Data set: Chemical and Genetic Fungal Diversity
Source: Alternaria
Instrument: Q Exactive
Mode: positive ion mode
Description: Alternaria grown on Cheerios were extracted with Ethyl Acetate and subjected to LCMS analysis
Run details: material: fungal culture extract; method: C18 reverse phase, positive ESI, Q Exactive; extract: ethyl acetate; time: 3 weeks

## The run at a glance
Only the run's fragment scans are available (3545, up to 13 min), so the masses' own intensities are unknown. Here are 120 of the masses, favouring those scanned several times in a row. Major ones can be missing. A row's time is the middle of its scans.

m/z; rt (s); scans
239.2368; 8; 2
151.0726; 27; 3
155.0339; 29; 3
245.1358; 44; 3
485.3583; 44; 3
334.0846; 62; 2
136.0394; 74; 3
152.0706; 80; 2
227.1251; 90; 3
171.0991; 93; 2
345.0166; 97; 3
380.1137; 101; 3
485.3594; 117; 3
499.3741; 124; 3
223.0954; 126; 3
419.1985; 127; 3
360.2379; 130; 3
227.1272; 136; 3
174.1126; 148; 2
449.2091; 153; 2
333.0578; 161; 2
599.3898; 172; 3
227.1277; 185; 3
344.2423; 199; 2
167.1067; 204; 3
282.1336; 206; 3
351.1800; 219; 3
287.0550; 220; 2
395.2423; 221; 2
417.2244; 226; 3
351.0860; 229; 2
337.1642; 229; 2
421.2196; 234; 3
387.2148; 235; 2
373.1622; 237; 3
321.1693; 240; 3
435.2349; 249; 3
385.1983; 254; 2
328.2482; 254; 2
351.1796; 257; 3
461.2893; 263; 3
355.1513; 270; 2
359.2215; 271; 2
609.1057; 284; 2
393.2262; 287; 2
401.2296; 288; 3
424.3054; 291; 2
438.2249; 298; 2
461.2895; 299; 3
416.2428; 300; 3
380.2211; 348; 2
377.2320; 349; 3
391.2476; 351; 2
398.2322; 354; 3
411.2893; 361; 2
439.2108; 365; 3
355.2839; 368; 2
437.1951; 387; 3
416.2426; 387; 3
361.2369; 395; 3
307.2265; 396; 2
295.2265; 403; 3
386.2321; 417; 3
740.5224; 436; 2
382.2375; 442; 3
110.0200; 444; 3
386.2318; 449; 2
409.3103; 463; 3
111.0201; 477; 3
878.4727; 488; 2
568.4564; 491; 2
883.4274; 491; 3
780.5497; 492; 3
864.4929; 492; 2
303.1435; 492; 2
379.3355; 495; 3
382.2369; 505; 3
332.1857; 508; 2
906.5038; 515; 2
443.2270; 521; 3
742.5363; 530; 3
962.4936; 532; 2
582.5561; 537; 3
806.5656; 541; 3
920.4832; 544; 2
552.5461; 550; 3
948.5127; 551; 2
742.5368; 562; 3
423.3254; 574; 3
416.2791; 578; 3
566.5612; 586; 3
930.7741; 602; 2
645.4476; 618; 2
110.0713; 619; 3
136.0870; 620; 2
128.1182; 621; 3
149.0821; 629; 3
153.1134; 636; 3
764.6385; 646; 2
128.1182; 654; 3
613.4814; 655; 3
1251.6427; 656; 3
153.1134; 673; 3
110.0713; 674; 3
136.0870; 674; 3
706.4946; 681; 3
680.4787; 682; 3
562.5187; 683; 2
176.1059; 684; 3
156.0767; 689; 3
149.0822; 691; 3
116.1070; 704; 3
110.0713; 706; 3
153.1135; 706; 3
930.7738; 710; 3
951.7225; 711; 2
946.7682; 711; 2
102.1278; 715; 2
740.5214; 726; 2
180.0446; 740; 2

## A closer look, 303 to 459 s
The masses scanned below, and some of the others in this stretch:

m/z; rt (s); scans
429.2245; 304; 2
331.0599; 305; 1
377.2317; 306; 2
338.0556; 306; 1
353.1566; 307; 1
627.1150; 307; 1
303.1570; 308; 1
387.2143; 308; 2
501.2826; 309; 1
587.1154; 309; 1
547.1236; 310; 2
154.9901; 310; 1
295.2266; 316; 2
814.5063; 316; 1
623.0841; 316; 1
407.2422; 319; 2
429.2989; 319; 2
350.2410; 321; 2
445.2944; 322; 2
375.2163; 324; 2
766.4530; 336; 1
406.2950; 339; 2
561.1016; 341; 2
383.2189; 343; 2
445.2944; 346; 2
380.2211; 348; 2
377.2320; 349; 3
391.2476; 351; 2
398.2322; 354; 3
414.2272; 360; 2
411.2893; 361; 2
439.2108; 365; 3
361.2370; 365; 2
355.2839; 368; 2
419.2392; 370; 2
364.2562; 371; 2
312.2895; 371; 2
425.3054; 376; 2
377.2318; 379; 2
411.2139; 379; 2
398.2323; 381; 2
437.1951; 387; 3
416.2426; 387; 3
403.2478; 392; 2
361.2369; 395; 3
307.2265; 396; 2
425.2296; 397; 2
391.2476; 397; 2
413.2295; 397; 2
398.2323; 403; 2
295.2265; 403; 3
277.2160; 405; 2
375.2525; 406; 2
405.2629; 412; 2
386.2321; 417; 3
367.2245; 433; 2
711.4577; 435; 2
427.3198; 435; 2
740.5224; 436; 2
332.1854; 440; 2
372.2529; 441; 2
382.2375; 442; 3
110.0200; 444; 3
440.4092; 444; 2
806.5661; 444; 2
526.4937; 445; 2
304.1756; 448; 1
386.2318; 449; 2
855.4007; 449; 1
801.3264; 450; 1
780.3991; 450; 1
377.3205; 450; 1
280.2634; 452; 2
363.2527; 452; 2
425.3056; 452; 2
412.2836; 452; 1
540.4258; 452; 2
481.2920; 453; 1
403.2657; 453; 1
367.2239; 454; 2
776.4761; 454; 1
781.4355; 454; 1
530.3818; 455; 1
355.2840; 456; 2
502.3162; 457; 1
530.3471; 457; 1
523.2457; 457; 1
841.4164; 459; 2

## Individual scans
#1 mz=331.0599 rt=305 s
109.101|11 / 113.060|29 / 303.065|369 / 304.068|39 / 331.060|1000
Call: Best ion formula, uncertain: C20H11O5+. (p = 0.78).
Chance of each structure for C20H10O5 [M+H]+: O=C1C(O)=c2c(c3ccc(=O)c4c(O)ccc2c4-3)-c2cccc(O)c21: 25%; not listed: 75%
Peaks: m/z 331.060 C20H11O5+ (precursor); m/z 303.065 C19H11O4+

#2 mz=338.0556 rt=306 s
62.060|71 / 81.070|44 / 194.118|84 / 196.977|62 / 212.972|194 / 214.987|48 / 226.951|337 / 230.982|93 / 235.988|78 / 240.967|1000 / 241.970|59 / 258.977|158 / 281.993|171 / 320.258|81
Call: Reads as inorganic or metal-containing ion. (p = 0.80)

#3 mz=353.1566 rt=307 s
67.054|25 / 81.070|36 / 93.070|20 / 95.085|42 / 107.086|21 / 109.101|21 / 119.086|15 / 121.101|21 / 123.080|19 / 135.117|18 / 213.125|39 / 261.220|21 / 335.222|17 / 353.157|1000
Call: Ion C16H26NaO7+, likely [M+Na]+ of C16H26O7; structure open. (p = 0.73).
Peaks: m/z 353.157 C16H26NaO7+ (precursor); m/z 213.125 C13H18NaO+; m/z 135.117 C10H15+; m/z 123.080 C8H11O+; m/z 119.086 C9H11+; m/z 109.101 C8H13+; m/z 107.086 C8H11+; m/z 95.085 C7H11+; m/z 93.070 C7H9+; m/z 81.070 C6H9+; m/z 67.054 C5H7+

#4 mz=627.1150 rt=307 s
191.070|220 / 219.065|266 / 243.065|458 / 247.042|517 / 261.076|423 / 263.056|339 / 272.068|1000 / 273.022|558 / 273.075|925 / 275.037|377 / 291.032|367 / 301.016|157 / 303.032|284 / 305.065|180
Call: Best ion formula, uncertain: C30H27O13S+. Another ion of the same compound would help confirm this. (p = 0.67).
Peaks: m/z 305.065 C15H13O7+; m/z 303.032 C15H11O5S+; m/z 301.016 C15H9O5S+; m/z 291.032 C14H11O5S+; m/z 275.037 C14H11O4S+; m/z 273.075 C15H13O5+; m/z 273.022 C14H9O4S+; m/z 272.068 C15H12O5+•; m/z 261.076 C14H13O5+; m/z 247.042 C13H11O3S+; m/z 243.065 C14H11O4+; m/z 219.065 C12H11O4+; m/z 191.070 C11H11O3+

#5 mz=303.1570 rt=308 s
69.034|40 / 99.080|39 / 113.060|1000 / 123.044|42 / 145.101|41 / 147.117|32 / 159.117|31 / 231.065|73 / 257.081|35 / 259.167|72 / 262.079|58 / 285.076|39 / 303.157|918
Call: Likely CC1CCCC=CC2CC(O)CC2C(O)C=CC(=O)O1 (C16H24O4, [M+Na]+). (p = 0.70).
Chance of each structure for C16H24O4 [M+Na]+: CC1CCCC=CC2CC(O)CC2C(O)C=CC(=O)O1: 70%; CC1CCC2C(C)C(=O)OC34CC23C1CCC(C)(O)O4: 7%; not listed: 23%
Peaks: m/z 303.157 C16H24NaO4+ (precursor); m/z 259.167 C15H24NaO2+; m/z 145.101 C11H13+; m/z 123.044 C7H7O2+; m/z 113.060 C6H9O2+; m/z 69.034 C4H5O+

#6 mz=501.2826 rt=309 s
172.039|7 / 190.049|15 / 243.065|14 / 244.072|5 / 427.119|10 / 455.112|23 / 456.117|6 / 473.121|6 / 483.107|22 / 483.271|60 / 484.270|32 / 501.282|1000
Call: Ion formula C27H42NaO7+; adduct and structure open. This scan alone may not settle the call.

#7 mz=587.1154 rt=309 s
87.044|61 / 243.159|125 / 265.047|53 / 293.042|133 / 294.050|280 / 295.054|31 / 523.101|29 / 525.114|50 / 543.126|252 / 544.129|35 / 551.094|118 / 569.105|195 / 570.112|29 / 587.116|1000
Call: Ion C29H24NaO12+, likely [M+Na]+ of C29H24O12; structure open. (p = 0.90).
Peaks: m/z 587.116 C29H24NaO12+ (precursor); m/z 570.112 C29H23NaO11+•; m/z 569.105 C29H22NaO11+; m/z 543.126 C28H24NaO10+; m/z 523.101 C28H20NaO9+; m/z 294.050 C15H11NaO5+•; m/z 293.042 C15H10NaO5+; m/z 265.047 C14H10NaO4+; m/z 87.044 C4H7O2+

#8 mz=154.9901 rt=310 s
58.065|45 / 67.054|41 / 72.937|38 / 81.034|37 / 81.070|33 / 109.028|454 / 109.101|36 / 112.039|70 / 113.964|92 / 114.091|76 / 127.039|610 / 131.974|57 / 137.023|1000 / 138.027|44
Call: Probably not a sample metabolite as such: iron adduct ion, FeC4H7N2O+. This scan alone may not settle the call. (p = 0.91)

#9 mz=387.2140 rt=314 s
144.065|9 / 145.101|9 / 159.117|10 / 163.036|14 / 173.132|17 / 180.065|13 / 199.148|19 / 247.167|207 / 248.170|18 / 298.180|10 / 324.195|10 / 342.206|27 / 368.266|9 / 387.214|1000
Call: Ion C21H32NaO5+, likely [M+Na]+ of C21H32O5; structure open. (p = 0.81).
Peaks: m/z 387.214 C21H32NaO5+ (precursor); m/z 247.167 C14H24NaO2+; m/z 199.148 C15H19+; m/z 173.132 C13H17+; m/z 163.036 C7H8NaO3+; m/z 159.117 C12H15+; m/z 145.101 C11H13+

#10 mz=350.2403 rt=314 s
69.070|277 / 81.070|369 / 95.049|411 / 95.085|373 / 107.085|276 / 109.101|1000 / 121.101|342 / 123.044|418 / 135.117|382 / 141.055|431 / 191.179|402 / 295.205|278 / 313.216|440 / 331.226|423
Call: Ion C21H33O4+, likely [M+H]+ of C21H32O4; structure open. The selected precursor is its M+1 isotope peak. (p = 0.74)

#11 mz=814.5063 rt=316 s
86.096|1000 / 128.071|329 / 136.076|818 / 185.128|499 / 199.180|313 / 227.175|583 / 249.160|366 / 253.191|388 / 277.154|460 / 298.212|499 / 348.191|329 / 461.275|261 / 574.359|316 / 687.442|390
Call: Small ions: 136.076 C8H10NO+, 128.071 C6H10NO2+, 86.096 C5H12N+.

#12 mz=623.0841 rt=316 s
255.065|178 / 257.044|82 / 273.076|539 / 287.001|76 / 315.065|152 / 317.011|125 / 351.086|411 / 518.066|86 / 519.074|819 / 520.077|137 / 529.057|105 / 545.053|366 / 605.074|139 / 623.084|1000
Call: Precursor loses H2O to 605.074. Ranked ion formulas (unconfirmed): C22H27N2O15S2+ 0.75. If right, neutral C22H26N2O15S2, [M+H]+. Under C22H27N2O15S2+: peaks explained: 605.074 C22H25N2O14S2+, 545.053 C20H21N2O12S2+, 529.057 C20H21N2O11S2+, 519.074 C19H23N2O11S2+.

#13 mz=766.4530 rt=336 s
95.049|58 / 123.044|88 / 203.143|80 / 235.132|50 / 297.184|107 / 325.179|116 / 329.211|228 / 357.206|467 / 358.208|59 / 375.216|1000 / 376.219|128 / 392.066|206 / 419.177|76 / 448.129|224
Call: Best ion formula, uncertain: C44H64NO10+. Another ion of the same compound would help confirm this. (p = 0.72).
Peaks: m/z 375.216 C22H31O5+; m/z 357.206 C22H29O4+; m/z 329.211 C21H29O3+; m/z 325.179 C21H25O3+; m/z 297.184 C20H25O2+; m/z 235.132 C14H19O3+; m/z 203.143 C14H19O+; m/z 123.044 C7H7O2+; m/z 95.049 C6H7O+

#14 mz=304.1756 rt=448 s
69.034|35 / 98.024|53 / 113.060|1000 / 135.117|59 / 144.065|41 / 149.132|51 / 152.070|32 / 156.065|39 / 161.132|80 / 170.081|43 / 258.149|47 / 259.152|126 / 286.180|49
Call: [M+NH4]+ of C14H22O6; best candidate, uncertain: C=C(C)C(=O)OCCOCCOCCOC(=O)C(=C)C. (p = 0.60).
Chance of each structure for C14H22O6 [M+NH4]+: C=C(C)C(=O)OCCOCCOCCOC(=O)C(=C)C: 60%; not listed: 40%
Peaks: m/z 170.081 C8H12NO3+; m/z 161.132 C12H17+; m/z 149.132 C11H17+; m/z 135.117 C10H15+; m/z 113.060 C6H9O2+

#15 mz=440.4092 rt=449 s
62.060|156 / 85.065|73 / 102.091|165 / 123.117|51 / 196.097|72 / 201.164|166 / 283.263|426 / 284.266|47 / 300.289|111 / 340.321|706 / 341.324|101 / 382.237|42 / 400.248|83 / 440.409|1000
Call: Best ion formula, uncertain: C27H54NO3+. (p = 0.56).
Chance of each structure for C27H53NO3 [M+H]+: CCCCCCCCCCCCCCCC(=O)OCCN1C(C)(C)CC(O)CC1(C)C (in silico): 14%; not listed: 86%
Peaks: m/z 440.409 C27H54NO3+ (precursor); m/z 340.321 C21H42NO2+; m/z 300.289 C18H38NO2+; m/z 283.263 C18H35O2+; m/z 201.164 C15H21+; m/z 123.117 C9H15+; m/z 102.091 C5H12NO+; m/z 85.065 C5H9O+; m/z 62.060 C2H8NO+

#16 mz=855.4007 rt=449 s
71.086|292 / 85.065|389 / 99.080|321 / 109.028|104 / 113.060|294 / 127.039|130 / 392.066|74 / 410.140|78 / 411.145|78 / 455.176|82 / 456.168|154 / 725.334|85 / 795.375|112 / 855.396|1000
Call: Small ions: 127.039 C6H7O3+, 113.060 C6H9O2+, 109.028 C6H5O2+, 99.080 C6H11O+, 85.065 C5H9O+, 71.086 C5H11+.

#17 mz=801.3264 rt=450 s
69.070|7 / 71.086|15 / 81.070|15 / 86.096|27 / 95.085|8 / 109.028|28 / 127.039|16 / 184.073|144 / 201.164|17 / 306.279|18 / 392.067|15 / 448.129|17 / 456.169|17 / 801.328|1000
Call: Small ions: 127.039 C6H7O3+, 109.028 C6H5O2+, 95.085 C7H11+, 86.096 C5H12N+, 81.070 C6H9+, 71.086 C5H11+, 69.070 C5H9+.

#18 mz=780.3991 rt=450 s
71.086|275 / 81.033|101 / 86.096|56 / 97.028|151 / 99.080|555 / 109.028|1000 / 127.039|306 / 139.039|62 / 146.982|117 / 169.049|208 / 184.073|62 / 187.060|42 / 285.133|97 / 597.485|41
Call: Best ion formula, uncertain: C36H62NO17+. (p = 0.53).
Peaks: m/z 285.133 C14H21O6+; m/z 187.060 C8H11O5+; m/z 169.049 C8H9O4+; m/z 139.039 C7H7O3+; m/z 127.039 C6H7O3+; m/z 109.028 C6H5O2+; m/z 99.080 C6H11O+; m/z 97.028 C5H5O2+; m/z 81.033 C5H5O+; m/z 71.086 C5H11+

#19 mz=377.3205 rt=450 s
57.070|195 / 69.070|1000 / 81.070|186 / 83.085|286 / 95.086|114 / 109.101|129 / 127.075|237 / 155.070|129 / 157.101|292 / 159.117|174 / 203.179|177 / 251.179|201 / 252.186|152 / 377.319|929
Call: Ion C28H41+, likely [M+H-2H2O]+ of C28H44O2; structure open. (p = 0.81).
Chance of each structure for C28H44O2 [M+H-2H2O]+: 5,6-Epoxyergosterol, CC(C)C(C)C=CC(C)C1CCC2C3=CC4OC45CC(O)CCC5(C)C3CCC21C: 20%; CC(C)C(C)C=CC(C)C1CCC2C3=CCC4(O)CC(O)CCC4(C)C3=CCC21C (in silico): 4%; CC(C)C(C)C=CC(C)C1CCC2C3=CC(O)C4=CC(O)CCC4(C)C3CCC21C (in silico): 4%; not listed: 72%
Peaks: m/z 377.319 C28H41+ (precursor); m/z 251.179 C19H23+; m/z 203.179 C15H23+; m/z 159.117 C12H15+; m/z 157.101 C12H13+; m/z 109.101 C8H13+; m/z 95.086 C7H11+; m/z 83.085 C6H11+; m/z 81.070 C6H9+; m/z 69.070 C5H9+; m/z 57.070 C4H9+

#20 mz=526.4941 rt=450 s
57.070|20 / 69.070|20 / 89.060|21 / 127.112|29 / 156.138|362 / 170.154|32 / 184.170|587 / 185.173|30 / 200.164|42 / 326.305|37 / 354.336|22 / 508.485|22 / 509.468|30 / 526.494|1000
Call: Best ion formula, uncertain: C31H64N3O3+. This scan alone may not settle the call. (p = 0.69).
Peaks: m/z 526.494 C31H64N3O3+ (precursor); m/z 509.468 C31H61N2O3+; m/z 326.305 C20H40NO2+; m/z 200.164 C11H22NO2+; m/z 184.170 C11H22NO+; m/z 170.154 C10H20NO+; m/z 156.138 C9H18NO+; m/z 127.112 C8H15O+

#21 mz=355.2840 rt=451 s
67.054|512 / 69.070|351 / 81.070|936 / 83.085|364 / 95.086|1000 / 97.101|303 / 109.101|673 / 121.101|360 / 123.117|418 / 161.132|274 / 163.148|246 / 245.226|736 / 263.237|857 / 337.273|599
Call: Ion C21H39O4+, likely [M+H]+ of C21H38O4; structure open. (p = 0.97).
Peaks: m/z 337.273 C21H37O3+; m/z 263.237 C18H31O+; m/z 245.226 C18H29+; m/z 163.148 C12H19+; m/z 161.132 C12H17+; m/z 123.117 C9H15+; m/z 109.101 C8H13+; m/z 97.101 C7H13+; m/z 95.086 C7H11+; m/z 83.085 C6H11+; m/z 81.070 C6H9+; m/z 69.070 C5H9+; m/z 67.054 C5H7+

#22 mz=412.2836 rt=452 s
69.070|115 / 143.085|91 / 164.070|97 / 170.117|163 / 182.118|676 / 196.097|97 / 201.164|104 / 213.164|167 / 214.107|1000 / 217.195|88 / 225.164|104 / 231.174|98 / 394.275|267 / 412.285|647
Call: Ion formula C26H38NO3+; adduct and structure open. (p = 0.99). Likely class: Prenol lipids.
Peaks: m/z 412.285 C26H38NO3+ (precursor); m/z 394.275 C26H36NO2+; m/z 231.174 C16H23O+; m/z 225.164 C17H21+; m/z 217.195 C16H25+; m/z 213.164 C16H21+; m/z 201.164 C15H21+; m/z 196.097 C10H14NO3+; m/z 182.118 C10H16NO2+; m/z 170.117 C9H16NO2+; m/z 164.070 C9H10NO2+; m/z 143.085 C11H11+; m/z 69.070 C5H9+

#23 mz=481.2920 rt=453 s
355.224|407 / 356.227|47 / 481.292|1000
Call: Ion C28H42NaO5+, likely [M+Na]+ of C28H42O5; structure open. (p = 0.84). Likely class: Prenol lipids.
Peaks: m/z 481.292 C28H42NaO5+ (precursor); m/z 355.224 C21H32NaO3+

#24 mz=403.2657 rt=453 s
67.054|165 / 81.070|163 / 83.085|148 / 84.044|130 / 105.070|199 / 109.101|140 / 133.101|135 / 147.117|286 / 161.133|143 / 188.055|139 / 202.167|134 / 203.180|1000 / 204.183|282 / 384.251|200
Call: Small ions: 161.133 C12H17+, 147.117 C11H15+, 133.101 C10H13+, 109.101 C8H13+, 105.070 C8H9+, 84.044 C4H6NO+, 83.085 C6H11+, 81.070 C6H9+, 67.054 C5H7+.

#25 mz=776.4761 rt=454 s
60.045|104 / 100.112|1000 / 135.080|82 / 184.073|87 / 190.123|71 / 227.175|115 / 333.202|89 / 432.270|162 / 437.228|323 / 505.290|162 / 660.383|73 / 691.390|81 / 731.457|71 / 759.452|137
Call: Small ions: 135.080 C9H11O+, 100.112 C6H14N+, 60.045 C2H6NO+.

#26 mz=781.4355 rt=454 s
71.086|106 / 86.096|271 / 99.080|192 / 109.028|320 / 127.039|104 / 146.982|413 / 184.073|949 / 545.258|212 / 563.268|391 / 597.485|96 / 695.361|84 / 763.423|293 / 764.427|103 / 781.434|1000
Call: Precursor loses H2O to 763.423. Small ions: 127.039 C6H7O3+, 109.028 C6H5O2+, 99.080 C6H11O+, 86.096 C5H12N+, 71.086 C5H11+.

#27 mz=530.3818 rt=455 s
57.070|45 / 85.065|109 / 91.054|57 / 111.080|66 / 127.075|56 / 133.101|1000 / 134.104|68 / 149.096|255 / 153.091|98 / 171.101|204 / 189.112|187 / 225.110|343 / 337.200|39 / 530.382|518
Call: Small ions: 171.101 C9H15O3+, 153.091 C9H13O2+, 149.096 C10H13O+, 133.101 C10H13+, 127.075 C7H11O2+, 111.080 C7H11O+, 91.054 C7H7+, 85.065 C5H9O+.

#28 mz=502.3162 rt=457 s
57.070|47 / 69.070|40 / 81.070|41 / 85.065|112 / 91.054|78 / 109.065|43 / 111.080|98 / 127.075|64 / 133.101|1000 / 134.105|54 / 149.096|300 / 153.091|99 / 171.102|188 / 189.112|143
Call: Level 3: C29H40O6 | [M+NH4]+ | CCCc1ccc(C2OC(C(O)CO)C3OC(c4ccc(CCC)cc4)OC(CCC)C3O2)cc1 or isomer. Belongs to Benzene and substituted derivatives.
Peaks: m/z 189.112 C9H17O4+; m/z 171.102 C9H15O3+; m/z 153.091 C9H13O2+; m/z 149.096 C10H13O+; m/z 133.101 C10H13+; m/z 109.065 C7H9O+; m/z 91.054 C7H7+; m/z 85.065 C5H9O+

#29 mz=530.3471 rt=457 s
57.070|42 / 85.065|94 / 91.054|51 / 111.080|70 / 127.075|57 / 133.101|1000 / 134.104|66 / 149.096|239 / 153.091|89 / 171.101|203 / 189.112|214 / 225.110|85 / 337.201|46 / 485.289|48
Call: Ion C31H48NO6+, likely [M+NH4]+ of C31H44O6; structure open. (p = 0.89). Likely class: Benzene and substituted derivatives.
Peaks: m/z 485.289 C29H41O6+; m/z 337.201 C19H29O5+; m/z 189.112 C9H17O4+; m/z 171.101 C9H15O3+; m/z 153.091 C9H13O2+; m/z 149.096 C10H13O+; m/z 133.101 C10H13+; m/z 127.075 C7H11O2+; m/z 111.080 C7H11O+; m/z 91.054 C7H7+; m/z 85.065 C5H9O+; m/z 57.070 C4H9+

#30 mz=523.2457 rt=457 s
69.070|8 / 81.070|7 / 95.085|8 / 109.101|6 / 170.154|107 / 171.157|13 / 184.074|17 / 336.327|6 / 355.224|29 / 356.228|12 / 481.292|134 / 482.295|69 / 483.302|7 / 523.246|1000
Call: Elutes with scan 28, and the two masses fit one molecule, C29H40O6, as [M+NH4]+ there and [M+K]+ here. The ion is then C29H40KO6+.

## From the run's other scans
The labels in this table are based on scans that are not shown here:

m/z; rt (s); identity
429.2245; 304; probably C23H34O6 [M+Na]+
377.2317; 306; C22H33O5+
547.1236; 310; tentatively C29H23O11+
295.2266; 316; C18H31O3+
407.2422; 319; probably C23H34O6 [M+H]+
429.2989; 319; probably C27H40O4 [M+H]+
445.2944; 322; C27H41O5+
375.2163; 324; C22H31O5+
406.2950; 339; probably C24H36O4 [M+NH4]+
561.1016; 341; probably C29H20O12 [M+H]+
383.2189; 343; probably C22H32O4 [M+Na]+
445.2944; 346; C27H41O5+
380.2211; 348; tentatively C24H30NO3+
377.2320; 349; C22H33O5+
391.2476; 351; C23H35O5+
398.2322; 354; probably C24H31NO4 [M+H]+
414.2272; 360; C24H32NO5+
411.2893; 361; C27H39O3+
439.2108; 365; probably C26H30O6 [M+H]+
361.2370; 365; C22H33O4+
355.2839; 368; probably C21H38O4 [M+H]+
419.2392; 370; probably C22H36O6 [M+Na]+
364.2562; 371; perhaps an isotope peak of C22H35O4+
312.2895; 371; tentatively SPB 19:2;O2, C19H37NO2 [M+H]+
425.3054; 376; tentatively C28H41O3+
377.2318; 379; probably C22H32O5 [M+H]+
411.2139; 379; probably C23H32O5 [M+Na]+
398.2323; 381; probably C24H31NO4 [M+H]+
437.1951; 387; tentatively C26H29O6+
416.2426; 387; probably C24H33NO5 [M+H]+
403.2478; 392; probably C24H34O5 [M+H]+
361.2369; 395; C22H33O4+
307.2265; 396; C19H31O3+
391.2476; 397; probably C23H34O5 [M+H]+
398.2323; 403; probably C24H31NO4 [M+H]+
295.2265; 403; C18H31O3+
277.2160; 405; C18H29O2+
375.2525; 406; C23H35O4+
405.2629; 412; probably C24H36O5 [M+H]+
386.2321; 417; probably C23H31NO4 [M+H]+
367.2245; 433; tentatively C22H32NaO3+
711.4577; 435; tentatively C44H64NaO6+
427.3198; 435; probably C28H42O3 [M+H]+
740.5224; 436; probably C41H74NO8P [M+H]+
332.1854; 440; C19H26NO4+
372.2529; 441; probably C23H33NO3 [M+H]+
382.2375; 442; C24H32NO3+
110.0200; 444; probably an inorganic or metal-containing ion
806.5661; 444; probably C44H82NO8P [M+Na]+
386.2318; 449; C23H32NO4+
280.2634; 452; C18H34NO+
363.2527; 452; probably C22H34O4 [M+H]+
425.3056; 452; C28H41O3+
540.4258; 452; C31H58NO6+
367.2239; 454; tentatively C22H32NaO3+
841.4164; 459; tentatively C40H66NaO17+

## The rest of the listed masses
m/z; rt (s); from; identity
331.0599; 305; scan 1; tentatively C20H11O5+
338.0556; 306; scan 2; probably an inorganic or metal-containing ion
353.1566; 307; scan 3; probably C16H26O7 [M+Na]+
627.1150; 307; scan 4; tentatively C30H27O13S+
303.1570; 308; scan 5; likely CC1CCCC=CC2CC(O)CC2C(O)C=CC(=O)O1, C16H24O4 [M+Na]+
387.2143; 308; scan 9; probably C21H32O5 [M+Na]+
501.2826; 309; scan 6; probably C27H42NaO7+
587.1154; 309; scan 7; probably C29H24O12 [M+Na]+
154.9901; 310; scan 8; probably an iron adduct ion
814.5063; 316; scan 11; unknown
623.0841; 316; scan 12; unknown
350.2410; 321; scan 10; perhaps an isotope peak of C21H33O4+
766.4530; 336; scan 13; tentatively C44H64NO10+
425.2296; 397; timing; probably [M+Na]+ of the molecule that gives 403.2478 (C24H34O5)
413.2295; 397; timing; probably [M+Na]+ of the molecule that gives 391.2476 (C23H34O5)
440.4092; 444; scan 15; tentatively C27H54NO3+
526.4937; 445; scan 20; tentatively C31H64N3O3+
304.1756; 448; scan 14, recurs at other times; tentatively C=C(C)C(=O)OCCOCCOCCOC(=O)C(=C)C, C14H22O6 [M+NH4]+, usually a lab contaminant (perhaps background, or a peak's tail)
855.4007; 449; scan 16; unknown
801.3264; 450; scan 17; unknown
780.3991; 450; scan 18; tentatively C36H62NO17+
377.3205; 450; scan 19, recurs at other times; probably C28H44O2 [M+H-2H2O]+ (perhaps background, or a peak's tail)
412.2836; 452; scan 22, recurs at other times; C26H38NO3+ (perhaps background, or a peak's tail)
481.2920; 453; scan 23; probably C28H42O5 [M+Na]+
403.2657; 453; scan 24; unknown
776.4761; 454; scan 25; unknown
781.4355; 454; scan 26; unknown
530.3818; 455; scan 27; unknown
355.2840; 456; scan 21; probably C21H38O4 [M+H]+
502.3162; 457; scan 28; tentatively CCCc1ccc(C2OC(C(O)CO)C3OC(c4ccc(CCC)cc4)OC(CCC)C3O2)cc1 or an isomer, C29H40O6 [M+NH4]+
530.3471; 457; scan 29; probably C31H44O6 [M+NH4]+
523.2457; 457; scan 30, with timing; probably [M+K]+ of the molecule that gives 502.3162 (C29H40O6)

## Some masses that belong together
- At 392 s, 2 masses probably come from one molecule, C24H34O5: 403.2478 [M+H]+ and 425.2296 [M+Na]+.
- At 397 s, 2 masses probably come from one molecule, C23H34O5: 391.2476 [M+H]+ and 413.2295 [M+Na]+.
- At 457 s, 2 masses probably come from one molecule, tentatively CCCc1ccc(C2OC(C(O)CO)C3OC(c4ccc(CCC)cc4)OC(CCC)C3O2)cc1 or an isomer (C29H40O6): 502.3162 [M+NH4]+ and 523.2457 [M+K]+.